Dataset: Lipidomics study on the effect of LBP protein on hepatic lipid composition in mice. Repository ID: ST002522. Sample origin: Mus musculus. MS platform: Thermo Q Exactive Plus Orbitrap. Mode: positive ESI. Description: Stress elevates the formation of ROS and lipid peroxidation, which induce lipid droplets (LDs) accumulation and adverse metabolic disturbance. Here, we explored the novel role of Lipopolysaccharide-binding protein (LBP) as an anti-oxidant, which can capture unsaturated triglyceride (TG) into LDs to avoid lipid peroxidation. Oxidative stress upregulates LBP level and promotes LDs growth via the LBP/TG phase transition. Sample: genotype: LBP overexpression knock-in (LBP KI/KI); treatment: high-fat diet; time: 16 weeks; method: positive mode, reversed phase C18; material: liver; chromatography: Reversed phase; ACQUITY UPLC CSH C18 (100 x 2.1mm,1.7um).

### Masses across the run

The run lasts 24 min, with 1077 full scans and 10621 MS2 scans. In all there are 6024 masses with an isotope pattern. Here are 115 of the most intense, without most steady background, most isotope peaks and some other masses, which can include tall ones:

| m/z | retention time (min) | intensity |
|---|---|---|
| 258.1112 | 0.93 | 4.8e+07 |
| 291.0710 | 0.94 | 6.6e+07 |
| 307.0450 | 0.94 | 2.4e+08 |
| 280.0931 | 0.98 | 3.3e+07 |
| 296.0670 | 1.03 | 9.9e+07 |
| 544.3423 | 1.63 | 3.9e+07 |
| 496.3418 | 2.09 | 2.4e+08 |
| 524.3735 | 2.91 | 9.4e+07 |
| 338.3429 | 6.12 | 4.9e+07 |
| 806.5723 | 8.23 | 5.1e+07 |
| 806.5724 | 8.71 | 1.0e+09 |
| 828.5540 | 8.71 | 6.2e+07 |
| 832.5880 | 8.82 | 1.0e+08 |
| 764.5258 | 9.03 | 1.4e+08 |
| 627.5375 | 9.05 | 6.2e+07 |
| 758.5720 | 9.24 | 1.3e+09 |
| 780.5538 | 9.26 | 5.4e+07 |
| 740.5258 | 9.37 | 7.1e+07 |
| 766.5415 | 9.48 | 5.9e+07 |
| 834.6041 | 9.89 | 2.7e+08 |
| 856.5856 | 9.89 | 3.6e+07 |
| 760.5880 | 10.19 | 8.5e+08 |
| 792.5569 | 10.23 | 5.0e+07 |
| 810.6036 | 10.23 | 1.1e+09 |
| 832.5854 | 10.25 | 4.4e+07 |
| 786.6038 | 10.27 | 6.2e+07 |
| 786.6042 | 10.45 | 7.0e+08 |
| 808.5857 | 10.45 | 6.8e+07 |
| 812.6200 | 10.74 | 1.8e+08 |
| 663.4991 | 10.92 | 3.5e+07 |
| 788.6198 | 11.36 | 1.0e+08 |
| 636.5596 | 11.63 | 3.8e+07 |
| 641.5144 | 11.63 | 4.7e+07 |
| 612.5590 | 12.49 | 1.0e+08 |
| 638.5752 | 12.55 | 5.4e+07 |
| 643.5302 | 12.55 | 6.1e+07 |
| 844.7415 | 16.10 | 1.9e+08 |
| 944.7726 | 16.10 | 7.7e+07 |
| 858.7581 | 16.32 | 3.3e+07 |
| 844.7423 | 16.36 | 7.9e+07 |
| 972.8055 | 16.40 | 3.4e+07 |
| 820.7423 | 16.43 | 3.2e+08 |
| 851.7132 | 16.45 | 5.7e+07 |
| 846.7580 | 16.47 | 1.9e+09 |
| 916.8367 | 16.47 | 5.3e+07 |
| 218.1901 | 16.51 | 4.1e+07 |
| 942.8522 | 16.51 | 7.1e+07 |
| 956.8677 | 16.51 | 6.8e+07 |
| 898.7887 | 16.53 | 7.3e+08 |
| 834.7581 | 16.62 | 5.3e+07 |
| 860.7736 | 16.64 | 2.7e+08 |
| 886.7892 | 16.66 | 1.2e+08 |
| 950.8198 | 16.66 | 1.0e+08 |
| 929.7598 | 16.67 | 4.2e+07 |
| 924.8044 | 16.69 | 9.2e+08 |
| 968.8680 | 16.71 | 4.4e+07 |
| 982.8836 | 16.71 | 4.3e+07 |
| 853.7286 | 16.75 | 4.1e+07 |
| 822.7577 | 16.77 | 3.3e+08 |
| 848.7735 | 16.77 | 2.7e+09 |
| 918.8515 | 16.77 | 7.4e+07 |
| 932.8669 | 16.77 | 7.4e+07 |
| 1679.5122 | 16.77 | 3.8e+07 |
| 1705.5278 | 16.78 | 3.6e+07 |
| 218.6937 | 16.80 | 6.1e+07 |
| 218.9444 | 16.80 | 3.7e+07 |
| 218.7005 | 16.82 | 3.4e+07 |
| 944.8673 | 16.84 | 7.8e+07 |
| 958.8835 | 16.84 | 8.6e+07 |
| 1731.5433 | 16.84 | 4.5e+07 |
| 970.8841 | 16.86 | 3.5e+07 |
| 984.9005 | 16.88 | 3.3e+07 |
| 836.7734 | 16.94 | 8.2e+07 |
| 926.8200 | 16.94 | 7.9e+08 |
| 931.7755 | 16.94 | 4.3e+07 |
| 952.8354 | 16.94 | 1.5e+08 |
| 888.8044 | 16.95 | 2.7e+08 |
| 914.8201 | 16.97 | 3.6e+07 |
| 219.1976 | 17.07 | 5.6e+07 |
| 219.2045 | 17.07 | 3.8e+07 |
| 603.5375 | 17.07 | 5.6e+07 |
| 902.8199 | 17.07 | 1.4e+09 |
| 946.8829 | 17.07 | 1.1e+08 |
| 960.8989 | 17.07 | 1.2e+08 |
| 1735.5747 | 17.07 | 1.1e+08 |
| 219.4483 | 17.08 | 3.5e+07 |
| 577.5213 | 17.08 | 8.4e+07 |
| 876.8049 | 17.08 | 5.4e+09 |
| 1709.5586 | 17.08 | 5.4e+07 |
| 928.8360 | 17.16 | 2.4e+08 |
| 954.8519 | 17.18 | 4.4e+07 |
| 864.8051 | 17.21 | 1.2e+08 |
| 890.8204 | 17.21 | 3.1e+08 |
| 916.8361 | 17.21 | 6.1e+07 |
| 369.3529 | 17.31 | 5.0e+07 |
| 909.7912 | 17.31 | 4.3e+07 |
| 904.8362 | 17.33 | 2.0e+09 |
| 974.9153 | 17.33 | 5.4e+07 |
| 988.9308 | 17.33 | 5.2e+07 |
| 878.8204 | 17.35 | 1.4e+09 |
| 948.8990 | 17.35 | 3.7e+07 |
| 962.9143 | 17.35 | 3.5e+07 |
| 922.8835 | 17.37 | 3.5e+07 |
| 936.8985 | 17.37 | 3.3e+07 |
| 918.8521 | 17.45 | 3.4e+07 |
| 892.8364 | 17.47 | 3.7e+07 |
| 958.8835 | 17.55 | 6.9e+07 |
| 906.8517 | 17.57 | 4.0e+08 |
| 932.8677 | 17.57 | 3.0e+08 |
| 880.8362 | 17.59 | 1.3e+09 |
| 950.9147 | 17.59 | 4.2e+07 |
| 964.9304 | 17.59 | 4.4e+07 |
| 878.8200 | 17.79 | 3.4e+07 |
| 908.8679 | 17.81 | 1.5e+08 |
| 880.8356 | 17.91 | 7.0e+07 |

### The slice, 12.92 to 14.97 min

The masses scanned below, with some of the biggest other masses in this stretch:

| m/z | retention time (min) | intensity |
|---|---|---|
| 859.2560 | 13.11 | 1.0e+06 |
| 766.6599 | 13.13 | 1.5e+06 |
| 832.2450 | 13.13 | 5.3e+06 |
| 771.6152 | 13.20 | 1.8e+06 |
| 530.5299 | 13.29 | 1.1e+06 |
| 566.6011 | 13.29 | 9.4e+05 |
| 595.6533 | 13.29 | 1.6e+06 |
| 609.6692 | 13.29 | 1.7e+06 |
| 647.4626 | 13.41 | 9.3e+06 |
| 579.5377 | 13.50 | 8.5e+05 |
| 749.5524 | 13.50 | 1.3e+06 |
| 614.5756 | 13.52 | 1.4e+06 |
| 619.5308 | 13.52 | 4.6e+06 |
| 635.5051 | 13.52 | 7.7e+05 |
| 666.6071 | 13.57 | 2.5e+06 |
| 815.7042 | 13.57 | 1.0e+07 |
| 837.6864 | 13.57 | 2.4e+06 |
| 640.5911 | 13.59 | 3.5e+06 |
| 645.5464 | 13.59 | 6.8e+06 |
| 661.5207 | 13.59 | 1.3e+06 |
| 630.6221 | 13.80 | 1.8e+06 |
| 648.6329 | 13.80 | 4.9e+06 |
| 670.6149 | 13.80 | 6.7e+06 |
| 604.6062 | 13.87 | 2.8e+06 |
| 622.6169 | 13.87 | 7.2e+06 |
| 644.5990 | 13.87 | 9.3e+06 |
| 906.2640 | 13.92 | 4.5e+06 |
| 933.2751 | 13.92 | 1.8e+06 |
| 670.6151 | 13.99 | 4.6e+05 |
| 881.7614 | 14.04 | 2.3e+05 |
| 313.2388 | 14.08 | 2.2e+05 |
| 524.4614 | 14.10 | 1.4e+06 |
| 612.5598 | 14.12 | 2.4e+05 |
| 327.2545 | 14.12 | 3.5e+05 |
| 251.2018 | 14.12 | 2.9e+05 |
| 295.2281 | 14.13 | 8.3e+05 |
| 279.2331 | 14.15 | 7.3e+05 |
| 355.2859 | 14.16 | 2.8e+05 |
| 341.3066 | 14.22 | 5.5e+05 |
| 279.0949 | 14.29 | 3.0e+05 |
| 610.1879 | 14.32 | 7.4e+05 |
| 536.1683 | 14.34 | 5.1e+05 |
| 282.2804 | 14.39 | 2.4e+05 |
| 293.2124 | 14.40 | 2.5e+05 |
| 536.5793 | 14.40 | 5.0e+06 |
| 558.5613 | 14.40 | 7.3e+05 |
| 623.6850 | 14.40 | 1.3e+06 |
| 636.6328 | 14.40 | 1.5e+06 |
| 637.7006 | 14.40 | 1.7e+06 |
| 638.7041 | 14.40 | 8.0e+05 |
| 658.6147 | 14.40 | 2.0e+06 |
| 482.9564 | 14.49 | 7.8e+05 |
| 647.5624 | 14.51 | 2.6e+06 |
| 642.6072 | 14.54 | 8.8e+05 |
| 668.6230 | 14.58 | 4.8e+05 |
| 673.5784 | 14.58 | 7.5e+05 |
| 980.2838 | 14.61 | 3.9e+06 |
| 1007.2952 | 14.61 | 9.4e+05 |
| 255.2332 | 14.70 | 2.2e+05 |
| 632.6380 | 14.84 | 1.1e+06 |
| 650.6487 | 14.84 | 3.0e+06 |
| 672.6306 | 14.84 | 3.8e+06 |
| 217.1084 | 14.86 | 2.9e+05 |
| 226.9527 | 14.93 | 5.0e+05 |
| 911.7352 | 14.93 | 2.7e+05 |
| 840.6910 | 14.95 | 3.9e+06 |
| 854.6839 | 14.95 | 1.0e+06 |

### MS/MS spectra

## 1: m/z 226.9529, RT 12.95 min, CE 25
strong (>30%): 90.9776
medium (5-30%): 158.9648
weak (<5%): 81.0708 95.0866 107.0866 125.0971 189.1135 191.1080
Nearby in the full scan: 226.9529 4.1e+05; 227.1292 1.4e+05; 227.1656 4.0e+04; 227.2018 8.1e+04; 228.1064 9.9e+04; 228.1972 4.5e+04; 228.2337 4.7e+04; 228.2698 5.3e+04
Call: Likely salt cluster ion.

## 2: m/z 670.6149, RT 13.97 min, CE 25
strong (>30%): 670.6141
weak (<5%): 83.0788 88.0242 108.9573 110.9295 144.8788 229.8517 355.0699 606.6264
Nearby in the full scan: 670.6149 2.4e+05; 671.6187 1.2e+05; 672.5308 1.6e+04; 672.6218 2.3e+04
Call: The ion is C42H81NNaO3+. This ion alone may not settle the call.

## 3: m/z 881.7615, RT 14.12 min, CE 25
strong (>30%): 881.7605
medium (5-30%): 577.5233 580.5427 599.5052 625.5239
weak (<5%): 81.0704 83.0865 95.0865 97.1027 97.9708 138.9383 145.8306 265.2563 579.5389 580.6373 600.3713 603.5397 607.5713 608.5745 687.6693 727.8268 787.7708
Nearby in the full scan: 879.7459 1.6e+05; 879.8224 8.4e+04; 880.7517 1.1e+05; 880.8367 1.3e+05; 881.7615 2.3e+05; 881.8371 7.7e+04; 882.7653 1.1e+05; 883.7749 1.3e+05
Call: Ion C55H102NaO6+, likely [M+Na]+ of C55H102O6; structure open. Class: Glycerolipids.
Peak assignments: 81.0704: C6H9+ | 83.0865: C6H11+ | 95.0865: C7H11+ | 97.1027: C7H13+ | 599.5052: C37H68NaO4+ | 607.5713: C39H75O4+ | 625.5239: C39H70NaO4+ | 881.7605: precursor

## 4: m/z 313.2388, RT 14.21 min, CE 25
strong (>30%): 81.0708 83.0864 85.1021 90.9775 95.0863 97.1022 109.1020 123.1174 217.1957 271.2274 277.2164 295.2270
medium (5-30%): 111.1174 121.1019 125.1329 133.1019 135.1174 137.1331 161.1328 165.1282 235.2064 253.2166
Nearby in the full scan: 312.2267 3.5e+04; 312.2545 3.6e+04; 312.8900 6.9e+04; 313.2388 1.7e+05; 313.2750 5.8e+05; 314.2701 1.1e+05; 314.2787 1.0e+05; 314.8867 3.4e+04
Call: The ion is C18H33O4+. The spectrum may be mixed.
Peak assignments: 81.0708: C6H9+ | 83.0864: C6H11+ | 85.1021: C6H13+ | 95.0863: C7H11+ | 97.1022: C7H13+ | 109.1020: C8H13+ | 111.1174: C8H15+ | 123.1174: C9H15+ | 125.1329: C9H17+ | 133.1019: C10H13+ | 135.1174: C10H15+ | 137.1331: C10H17+ | 165.1282: C11H17O+

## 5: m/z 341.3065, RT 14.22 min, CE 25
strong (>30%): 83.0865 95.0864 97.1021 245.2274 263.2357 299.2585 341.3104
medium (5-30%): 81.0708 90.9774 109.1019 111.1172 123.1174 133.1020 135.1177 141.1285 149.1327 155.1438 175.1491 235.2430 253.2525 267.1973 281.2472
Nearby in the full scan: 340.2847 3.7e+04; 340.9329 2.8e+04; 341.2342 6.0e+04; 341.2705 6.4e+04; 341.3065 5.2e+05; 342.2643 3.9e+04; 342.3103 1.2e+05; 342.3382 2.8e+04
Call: Fragments with one fitting formula: 141.1285 C9H17O+, 135.1177 C10H15+, 133.1020 C10H13+, 123.1174 C9H15+, 111.1172 C8H15+, 109.1019 C8H13+, 97.1021 C7H13+, 95.0864 C7H11+, 83.0865 C6H11+, 81.0708 C6H9+.

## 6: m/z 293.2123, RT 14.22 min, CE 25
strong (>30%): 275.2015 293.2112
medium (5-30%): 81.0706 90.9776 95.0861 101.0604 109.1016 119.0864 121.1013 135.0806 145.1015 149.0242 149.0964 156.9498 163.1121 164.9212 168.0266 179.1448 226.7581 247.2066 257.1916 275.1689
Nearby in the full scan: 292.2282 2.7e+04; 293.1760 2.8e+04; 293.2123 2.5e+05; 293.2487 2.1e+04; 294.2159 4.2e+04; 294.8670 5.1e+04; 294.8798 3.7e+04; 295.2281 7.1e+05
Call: Precursor loses 2 H2O to 257.1916, CH2O2 to 247.2066. Fragments with one fitting formula: 119.0864 C9H11+, 109.1016 C8H13+, 101.0604 C5H9O2+, 95.0861 C7H11+, 81.0706 C6H9+.

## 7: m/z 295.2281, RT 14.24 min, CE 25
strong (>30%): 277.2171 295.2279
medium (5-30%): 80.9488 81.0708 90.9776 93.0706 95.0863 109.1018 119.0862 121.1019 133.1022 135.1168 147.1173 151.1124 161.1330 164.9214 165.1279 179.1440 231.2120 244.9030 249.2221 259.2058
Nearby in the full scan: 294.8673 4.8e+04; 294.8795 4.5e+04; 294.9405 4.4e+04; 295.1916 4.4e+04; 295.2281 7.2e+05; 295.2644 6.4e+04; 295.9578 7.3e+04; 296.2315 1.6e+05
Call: The ion is C18H31O3+.

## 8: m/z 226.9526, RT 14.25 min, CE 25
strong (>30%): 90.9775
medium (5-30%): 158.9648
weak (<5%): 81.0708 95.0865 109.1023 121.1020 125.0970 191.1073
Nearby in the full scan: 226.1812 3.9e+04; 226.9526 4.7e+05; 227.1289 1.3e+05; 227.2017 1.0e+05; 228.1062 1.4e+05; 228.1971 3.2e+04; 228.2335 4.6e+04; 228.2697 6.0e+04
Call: Likely salt cluster ion.

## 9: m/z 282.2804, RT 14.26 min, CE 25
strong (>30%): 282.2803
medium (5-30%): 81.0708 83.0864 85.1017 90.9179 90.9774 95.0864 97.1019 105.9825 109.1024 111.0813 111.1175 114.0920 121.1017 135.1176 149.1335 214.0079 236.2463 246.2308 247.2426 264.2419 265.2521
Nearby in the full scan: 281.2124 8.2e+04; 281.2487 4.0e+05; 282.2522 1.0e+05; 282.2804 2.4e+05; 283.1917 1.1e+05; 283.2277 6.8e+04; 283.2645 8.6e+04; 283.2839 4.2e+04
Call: The ion is C18H36NO+. Class: Fatty Acyls.
Peak assignments: 81.0708: C6H9+ | 83.0864: C6H11+ | 85.1017: C6H13+ | 95.0864: C7H11+ | 97.1019: C7H13+ | 109.1024: C8H13+ | 111.0813: C7H11O+ | 111.1175: C8H15+ | 114.0920: C6H12NO+ | 135.1176: C10H15+ | 149.1335: C11H17+ | 282.2803: precursor

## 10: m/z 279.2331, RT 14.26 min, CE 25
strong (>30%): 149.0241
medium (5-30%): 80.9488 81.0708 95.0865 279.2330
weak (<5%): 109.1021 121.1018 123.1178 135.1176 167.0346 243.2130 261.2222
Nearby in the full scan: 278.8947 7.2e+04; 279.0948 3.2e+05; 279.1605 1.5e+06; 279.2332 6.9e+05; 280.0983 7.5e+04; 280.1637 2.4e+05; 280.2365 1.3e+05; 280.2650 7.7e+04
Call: The ion is C18H31O2+. Some main peaks are unassigned, so the spectrum may be mixed. The spectrum may be mixed.

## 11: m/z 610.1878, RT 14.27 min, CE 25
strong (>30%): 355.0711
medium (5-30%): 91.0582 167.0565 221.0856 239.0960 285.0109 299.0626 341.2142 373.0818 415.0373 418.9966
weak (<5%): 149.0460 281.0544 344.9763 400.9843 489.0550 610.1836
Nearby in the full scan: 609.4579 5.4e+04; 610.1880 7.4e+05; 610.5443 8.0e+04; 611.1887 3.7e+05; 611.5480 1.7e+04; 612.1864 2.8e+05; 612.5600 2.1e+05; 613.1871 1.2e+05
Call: Likely siloxane background ion.

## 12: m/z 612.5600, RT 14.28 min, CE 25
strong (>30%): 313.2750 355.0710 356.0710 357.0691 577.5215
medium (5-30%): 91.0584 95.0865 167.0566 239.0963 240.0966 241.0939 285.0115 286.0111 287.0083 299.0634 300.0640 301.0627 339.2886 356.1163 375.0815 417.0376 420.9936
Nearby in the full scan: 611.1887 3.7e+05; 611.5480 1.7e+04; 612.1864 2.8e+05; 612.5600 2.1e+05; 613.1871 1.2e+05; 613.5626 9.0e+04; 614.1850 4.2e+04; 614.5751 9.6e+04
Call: The ion is C37H74NO5+. Some main peaks are unassigned, so the spectrum may be mixed. The spectrum may be mixed.

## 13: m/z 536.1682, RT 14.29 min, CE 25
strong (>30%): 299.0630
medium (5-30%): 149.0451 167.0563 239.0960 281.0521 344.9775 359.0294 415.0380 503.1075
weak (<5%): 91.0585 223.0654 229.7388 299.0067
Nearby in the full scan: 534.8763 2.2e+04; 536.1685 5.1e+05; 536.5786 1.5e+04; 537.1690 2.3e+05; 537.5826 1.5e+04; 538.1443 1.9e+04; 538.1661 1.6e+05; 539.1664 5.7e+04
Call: Likely siloxane background ion.

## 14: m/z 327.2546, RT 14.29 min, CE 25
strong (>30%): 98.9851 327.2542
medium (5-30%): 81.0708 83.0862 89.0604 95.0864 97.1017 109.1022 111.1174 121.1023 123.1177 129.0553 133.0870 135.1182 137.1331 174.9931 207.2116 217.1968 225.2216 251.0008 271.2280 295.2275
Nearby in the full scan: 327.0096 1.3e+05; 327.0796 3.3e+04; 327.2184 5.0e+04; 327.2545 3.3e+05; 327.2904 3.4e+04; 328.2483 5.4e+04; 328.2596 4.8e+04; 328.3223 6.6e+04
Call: The ion is C19H35O4+. A better scan would help confirm this.

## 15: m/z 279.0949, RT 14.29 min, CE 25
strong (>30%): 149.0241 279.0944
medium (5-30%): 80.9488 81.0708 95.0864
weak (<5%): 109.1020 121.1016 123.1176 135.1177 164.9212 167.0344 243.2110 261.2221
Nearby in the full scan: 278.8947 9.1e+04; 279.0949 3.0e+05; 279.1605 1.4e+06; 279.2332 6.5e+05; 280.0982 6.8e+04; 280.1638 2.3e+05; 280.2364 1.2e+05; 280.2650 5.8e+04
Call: The ion is C18H16OP+. Some main peaks are unassigned, so the spectrum may be mixed. The spectrum may be mixed.

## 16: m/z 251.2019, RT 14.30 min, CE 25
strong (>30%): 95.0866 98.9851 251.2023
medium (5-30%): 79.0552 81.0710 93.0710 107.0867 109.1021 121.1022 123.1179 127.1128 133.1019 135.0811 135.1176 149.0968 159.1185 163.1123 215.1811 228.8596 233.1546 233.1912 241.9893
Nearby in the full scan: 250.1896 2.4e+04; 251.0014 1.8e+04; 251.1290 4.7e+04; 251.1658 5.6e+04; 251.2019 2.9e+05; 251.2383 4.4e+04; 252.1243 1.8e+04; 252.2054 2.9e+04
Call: The ion is C16H27O2+.
Peak assignments: 79.0552: C6H7+ | 81.0710: C6H9+ | 93.0710: C7H9+ | 95.0866: C7H11+ | 107.0867: C8H11+ | 109.1021: C8H13+ | 123.1179: C9H15+ | 127.1128: C8H15O+ | 133.1019: C10H13+ | 135.0811: C9H11O+ | 135.1176: C10H15+ | 149.0968: C10H13O+ | 163.1123: C11H15O+ (loss of C5H12O) | 215.1811: C16H23+ (loss of 2 H2O) | 233.1912: C16H25O+ (loss of H2O) | 251.2023: precursor

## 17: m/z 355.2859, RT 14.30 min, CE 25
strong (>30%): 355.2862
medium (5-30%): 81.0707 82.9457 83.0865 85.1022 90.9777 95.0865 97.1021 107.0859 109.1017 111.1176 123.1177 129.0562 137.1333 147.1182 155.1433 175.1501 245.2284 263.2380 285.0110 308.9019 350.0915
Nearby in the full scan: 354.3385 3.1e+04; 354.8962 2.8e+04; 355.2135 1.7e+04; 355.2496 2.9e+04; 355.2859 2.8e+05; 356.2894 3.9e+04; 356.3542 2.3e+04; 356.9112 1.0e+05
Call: The ion is C21H39O4+.
Peak assignments: 81.0707: C6H9+ | 83.0865: C6H11+ | 85.1022: C6H13+ | 95.0865: C7H11+ | 97.1021: C7H13+ | 107.0859: C8H11+ | 109.1017: C8H13+ | 111.1176: C8H15+ | 123.1177: C9H15+ | 129.0562: C6H9O3+ | 137.1333: C10H17+ | 147.1182: C11H15+ | 175.1501: C13H19+ | 245.2284: C18H29+ | 355.2862: precursor

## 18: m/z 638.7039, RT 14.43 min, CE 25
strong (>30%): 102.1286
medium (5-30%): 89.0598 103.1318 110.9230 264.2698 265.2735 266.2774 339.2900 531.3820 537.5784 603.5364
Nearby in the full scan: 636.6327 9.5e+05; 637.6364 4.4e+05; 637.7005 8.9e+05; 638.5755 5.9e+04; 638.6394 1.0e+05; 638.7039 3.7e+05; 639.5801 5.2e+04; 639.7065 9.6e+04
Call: Fragments with one fitting formula: 102.1286 C6H16N+, 89.0598 C4H9O2+.

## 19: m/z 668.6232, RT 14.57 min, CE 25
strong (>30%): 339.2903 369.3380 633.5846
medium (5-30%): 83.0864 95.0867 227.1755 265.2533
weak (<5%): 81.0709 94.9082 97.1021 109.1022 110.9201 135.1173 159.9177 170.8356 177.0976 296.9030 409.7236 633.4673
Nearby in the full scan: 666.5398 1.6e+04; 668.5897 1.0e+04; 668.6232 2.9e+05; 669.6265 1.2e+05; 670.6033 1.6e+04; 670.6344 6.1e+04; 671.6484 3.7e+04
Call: Lipid: DG 18:1_20:0 (C41H78O5, [M+NH4]+).
Peak assignments: 83.0864: C6H11+ | 95.0867: C7H11+ | 97.1021: C7H13+ | 109.1022: C8H13+ | 135.1173: C10H15+ | 369.3380: C23H45O3+ | 633.5846: C41H77O4+ (loss of H2O + NH3)

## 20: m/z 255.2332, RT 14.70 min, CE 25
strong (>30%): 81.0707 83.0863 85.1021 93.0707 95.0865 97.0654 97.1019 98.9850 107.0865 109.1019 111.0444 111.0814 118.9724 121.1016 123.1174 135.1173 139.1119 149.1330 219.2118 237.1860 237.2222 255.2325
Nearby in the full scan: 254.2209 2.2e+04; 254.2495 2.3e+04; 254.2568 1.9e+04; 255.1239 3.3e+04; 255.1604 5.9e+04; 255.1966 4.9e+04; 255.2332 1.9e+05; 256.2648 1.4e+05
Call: The ion is C16H31O2+. Class: Fatty Acyls.
Peak assignments: 81.0707: C6H9+ | 83.0863: C6H11+ | 85.1021: C6H13+ | 93.0707: C7H9+ | 95.0865: C7H11+ | 97.0654: C6H9O+ | 97.1019: C7H13+ | 107.0865: C8H11+ | 109.1019: C8H13+ | 111.0814: C7H11O+ | 123.1174: C9H15+ | 135.1173: C10H15+ | 139.1119: C9H15O+ | 219.2118: C16H27+ (loss of 2 H2O) | 255.2325: precursor

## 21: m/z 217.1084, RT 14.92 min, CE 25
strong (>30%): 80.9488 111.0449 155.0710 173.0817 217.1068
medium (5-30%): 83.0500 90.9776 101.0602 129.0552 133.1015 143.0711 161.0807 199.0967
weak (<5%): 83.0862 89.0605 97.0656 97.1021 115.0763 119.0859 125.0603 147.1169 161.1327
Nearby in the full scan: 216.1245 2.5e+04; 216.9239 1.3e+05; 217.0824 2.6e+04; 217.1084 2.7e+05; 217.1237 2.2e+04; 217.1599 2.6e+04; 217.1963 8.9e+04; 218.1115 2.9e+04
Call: Fragments with one fitting formula: 115.0763 C6H11O2+, 111.0449 C6H7O2+, 101.0602 C5H9O2+, 97.0656 C6H9O+, 83.0862 C6H11+, 83.0500 C5H7O+. The spectrum may be mixed.

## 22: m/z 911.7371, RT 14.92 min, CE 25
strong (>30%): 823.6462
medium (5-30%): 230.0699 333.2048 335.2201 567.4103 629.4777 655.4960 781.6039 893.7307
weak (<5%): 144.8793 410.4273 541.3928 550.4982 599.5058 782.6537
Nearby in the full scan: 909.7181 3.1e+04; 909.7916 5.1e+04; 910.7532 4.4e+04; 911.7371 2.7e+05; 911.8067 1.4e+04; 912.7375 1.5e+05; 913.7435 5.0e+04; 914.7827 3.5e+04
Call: Tentative composition C55H100NaO8+.
Peak assignments: 599.5058: C37H68NaO4+ | 655.4960: C39H68NaO6+ | 781.6039: C47H82NaO7+ | 823.6462: C50H88NaO7+ (loss of C5H12O) | 893.7307: C55H98NaO7+ (loss of H2O)

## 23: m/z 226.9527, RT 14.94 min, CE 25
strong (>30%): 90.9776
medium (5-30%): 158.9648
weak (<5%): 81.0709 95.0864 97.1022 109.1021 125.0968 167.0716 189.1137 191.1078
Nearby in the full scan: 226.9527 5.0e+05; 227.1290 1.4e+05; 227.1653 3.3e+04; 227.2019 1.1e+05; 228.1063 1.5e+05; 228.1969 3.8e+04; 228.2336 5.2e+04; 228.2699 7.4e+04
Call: Likely salt cluster ion.

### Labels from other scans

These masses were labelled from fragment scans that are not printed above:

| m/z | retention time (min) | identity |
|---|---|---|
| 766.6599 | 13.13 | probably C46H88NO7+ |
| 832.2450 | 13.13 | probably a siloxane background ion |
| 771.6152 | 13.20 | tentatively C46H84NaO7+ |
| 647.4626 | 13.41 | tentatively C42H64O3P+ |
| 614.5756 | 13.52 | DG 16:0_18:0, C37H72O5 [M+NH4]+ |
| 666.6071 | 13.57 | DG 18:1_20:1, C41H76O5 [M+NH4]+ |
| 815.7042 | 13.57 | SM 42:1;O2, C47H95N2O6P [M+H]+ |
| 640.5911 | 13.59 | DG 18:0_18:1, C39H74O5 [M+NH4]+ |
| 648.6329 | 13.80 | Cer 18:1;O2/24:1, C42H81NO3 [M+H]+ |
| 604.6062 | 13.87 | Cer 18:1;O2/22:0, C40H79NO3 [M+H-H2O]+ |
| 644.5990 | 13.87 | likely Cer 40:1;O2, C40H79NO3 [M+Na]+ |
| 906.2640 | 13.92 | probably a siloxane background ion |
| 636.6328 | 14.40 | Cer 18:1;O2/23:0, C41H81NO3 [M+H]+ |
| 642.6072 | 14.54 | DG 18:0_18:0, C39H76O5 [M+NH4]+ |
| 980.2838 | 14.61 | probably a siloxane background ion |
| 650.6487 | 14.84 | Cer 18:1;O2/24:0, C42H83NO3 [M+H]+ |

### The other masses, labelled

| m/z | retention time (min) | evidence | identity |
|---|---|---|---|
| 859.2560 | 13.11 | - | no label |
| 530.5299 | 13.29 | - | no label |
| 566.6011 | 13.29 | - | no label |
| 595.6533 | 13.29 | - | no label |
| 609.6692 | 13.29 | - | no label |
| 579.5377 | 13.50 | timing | probably [M+H-H2O]+ of the molecule that gives 614.5756 (DG 16:0_18:0) |
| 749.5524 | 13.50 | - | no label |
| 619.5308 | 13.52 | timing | probably [M+Na]+ of the molecule that gives 614.5756 (DG 16:0_18:0) |
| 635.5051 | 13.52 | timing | probably [M+K]+ of the molecule that gives 614.5756 (DG 16:0_18:0) |
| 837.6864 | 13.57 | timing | probably [M+Na]+ of the molecule that gives 815.7042 (SM 42:1;O2) |
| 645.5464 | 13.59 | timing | probably [M+Na]+ of the molecule that gives 640.5911 (DG 18:0_18:1) |
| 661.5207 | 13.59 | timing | probably [M+K]+ of the molecule that gives 640.5911 (DG 18:0_18:1) |
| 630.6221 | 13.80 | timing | probably [M+H-H2O]+ of the molecule that gives 648.6329 (Cer 18:1;O2/24:1) |
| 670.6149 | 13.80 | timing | probably [M+Na]+ of the molecule that gives 648.6329 (Cer 18:1;O2/24:1) |
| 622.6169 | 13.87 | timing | probably [M+H]+ of the molecule that gives 644.5990 (likely Cer 40:1;O2) |
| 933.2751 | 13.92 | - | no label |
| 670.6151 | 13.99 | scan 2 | probably C42H81NNaO3+ |
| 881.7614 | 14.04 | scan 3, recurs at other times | probably C55H102O6 [M+Na]+ (perhaps background, or a peak's tail) |
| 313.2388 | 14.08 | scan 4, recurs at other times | C18H33O4+ (the spectrum may be mixed) (perhaps background, or a peak's tail) |
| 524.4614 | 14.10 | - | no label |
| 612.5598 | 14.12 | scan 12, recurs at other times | probably C37H74NO5+ (the spectrum may be mixed) (perhaps background, or a peak's tail) |
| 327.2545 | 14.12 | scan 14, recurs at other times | probably C19H35O4+ (perhaps background, or a peak's tail) |
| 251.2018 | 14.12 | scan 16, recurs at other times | C16H27O2+ (perhaps background, or a peak's tail) |
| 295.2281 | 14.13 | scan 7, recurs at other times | probably C18H31O3+ (perhaps background, or a peak's tail) |
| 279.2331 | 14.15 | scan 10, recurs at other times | probably C18H31O2+ (the spectrum may be mixed) (perhaps background, or a peak's tail) |
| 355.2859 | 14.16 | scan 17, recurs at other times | C21H39O4+ (perhaps background, or a peak's tail) |
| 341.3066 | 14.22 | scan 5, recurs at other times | no label (perhaps background, or a peak's tail) |
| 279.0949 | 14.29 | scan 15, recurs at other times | probably C18H16OP+ (the spectrum may be mixed) (perhaps background, or a peak's tail) |
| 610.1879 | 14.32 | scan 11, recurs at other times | probably a siloxane background ion (perhaps background, or a peak's tail) |
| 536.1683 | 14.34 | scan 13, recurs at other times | probably a siloxane background ion (perhaps background, or a peak's tail) |
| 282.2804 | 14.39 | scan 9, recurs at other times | C18H36NO+ (perhaps background, or a peak's tail) |
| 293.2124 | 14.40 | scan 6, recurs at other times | no label (perhaps background, or a peak's tail) |
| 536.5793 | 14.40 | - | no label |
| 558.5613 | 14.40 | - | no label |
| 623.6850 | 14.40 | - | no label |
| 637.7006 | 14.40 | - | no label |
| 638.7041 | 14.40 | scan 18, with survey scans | probably an isotope peak of 637.7006 |
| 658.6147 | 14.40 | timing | probably [M+Na]+ of the molecule that gives 636.6328 (Cer 18:1;O2/23:0) |
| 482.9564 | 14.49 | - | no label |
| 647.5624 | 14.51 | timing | probably [M+Na]+ of the molecule that gives 642.6072 (DG 18:0_18:0) |
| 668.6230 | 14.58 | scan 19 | DG 18:1_20:0, C41H78O5 [M+NH4]+ |
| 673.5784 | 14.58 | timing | probably [M+Na]+ of the molecule that gives 668.6230 (DG 18:1_20:0) |
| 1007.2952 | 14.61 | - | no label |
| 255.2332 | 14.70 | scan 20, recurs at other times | C16H31O2+ (perhaps background, or a peak's tail) |
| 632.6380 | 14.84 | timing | probably [M+H-H2O]+ of the molecule that gives 650.6487 (Cer 18:1;O2/24:0) |
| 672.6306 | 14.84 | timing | probably [M+Na]+ of the molecule that gives 650.6487 (Cer 18:1;O2/24:0) |
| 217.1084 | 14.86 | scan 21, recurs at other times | no label (perhaps background, or a peak's tail) |
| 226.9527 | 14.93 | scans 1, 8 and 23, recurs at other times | probably a salt cluster ion (perhaps background, or a peak's tail) |
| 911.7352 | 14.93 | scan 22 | tentatively C55H100NaO8+ |
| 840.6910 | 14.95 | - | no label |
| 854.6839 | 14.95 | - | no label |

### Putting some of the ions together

- At 13.52 min, 4 masses probably come from one molecule, DG 16:0_18:0 (C37H72O5): 614.5756 [M+NH4]+, 619.5308 [M+Na]+, 635.5051 [M+K]+ and 579.5377 [M+H-H2O]+.
- At 13.57 min, 2 masses probably come from one molecule, SM 42:1;O2 (C47H95N2O6P): 815.7042 [M+H]+ and 837.6864 [M+Na]+.
- At 13.59 min, 3 masses probably come from one molecule, DG 18:0_18:1 (C39H74O5): 640.5911 [M+NH4]+, 645.5464 [M+Na]+ and 661.5207 [M+K]+.
- At 13.80 min, 3 masses probably come from one molecule, Cer 18:1;O2/24:1 (C42H81NO3): 648.6329 [M+H]+, 670.6149 [M+Na]+ and 630.6221 [M+H-H2O]+.
- At 13.87 min, 2 masses probably come from one molecule, likely Cer 40:1;O2 (C40H79NO3): 644.5990 [M+Na]+ and 622.6169 [M+H]+.
- At 14.40 min, 2 masses probably come from one molecule, Cer 18:1;O2/23:0 (C41H81NO3): 636.6328 [M+H]+ and 658.6147 [M+Na]+.
- At 14.54 min, 2 masses probably come from one molecule, DG 18:0_18:0 (C39H76O5): 642.6072 [M+NH4]+ and 647.5624 [M+Na]+.
- At 14.58 min, 2 masses probably come from one molecule, DG 18:1_20:0 (C41H78O5): 668.6230 [M+NH4]+ and 673.5784 [M+Na]+.
- At 14.84 min, 3 masses probably come from one molecule, Cer 18:1;O2/24:0 (C42H83NO3): 650.6487 [M+H]+, 672.6306 [M+Na]+ and 632.6380 [M+H-H2O]+.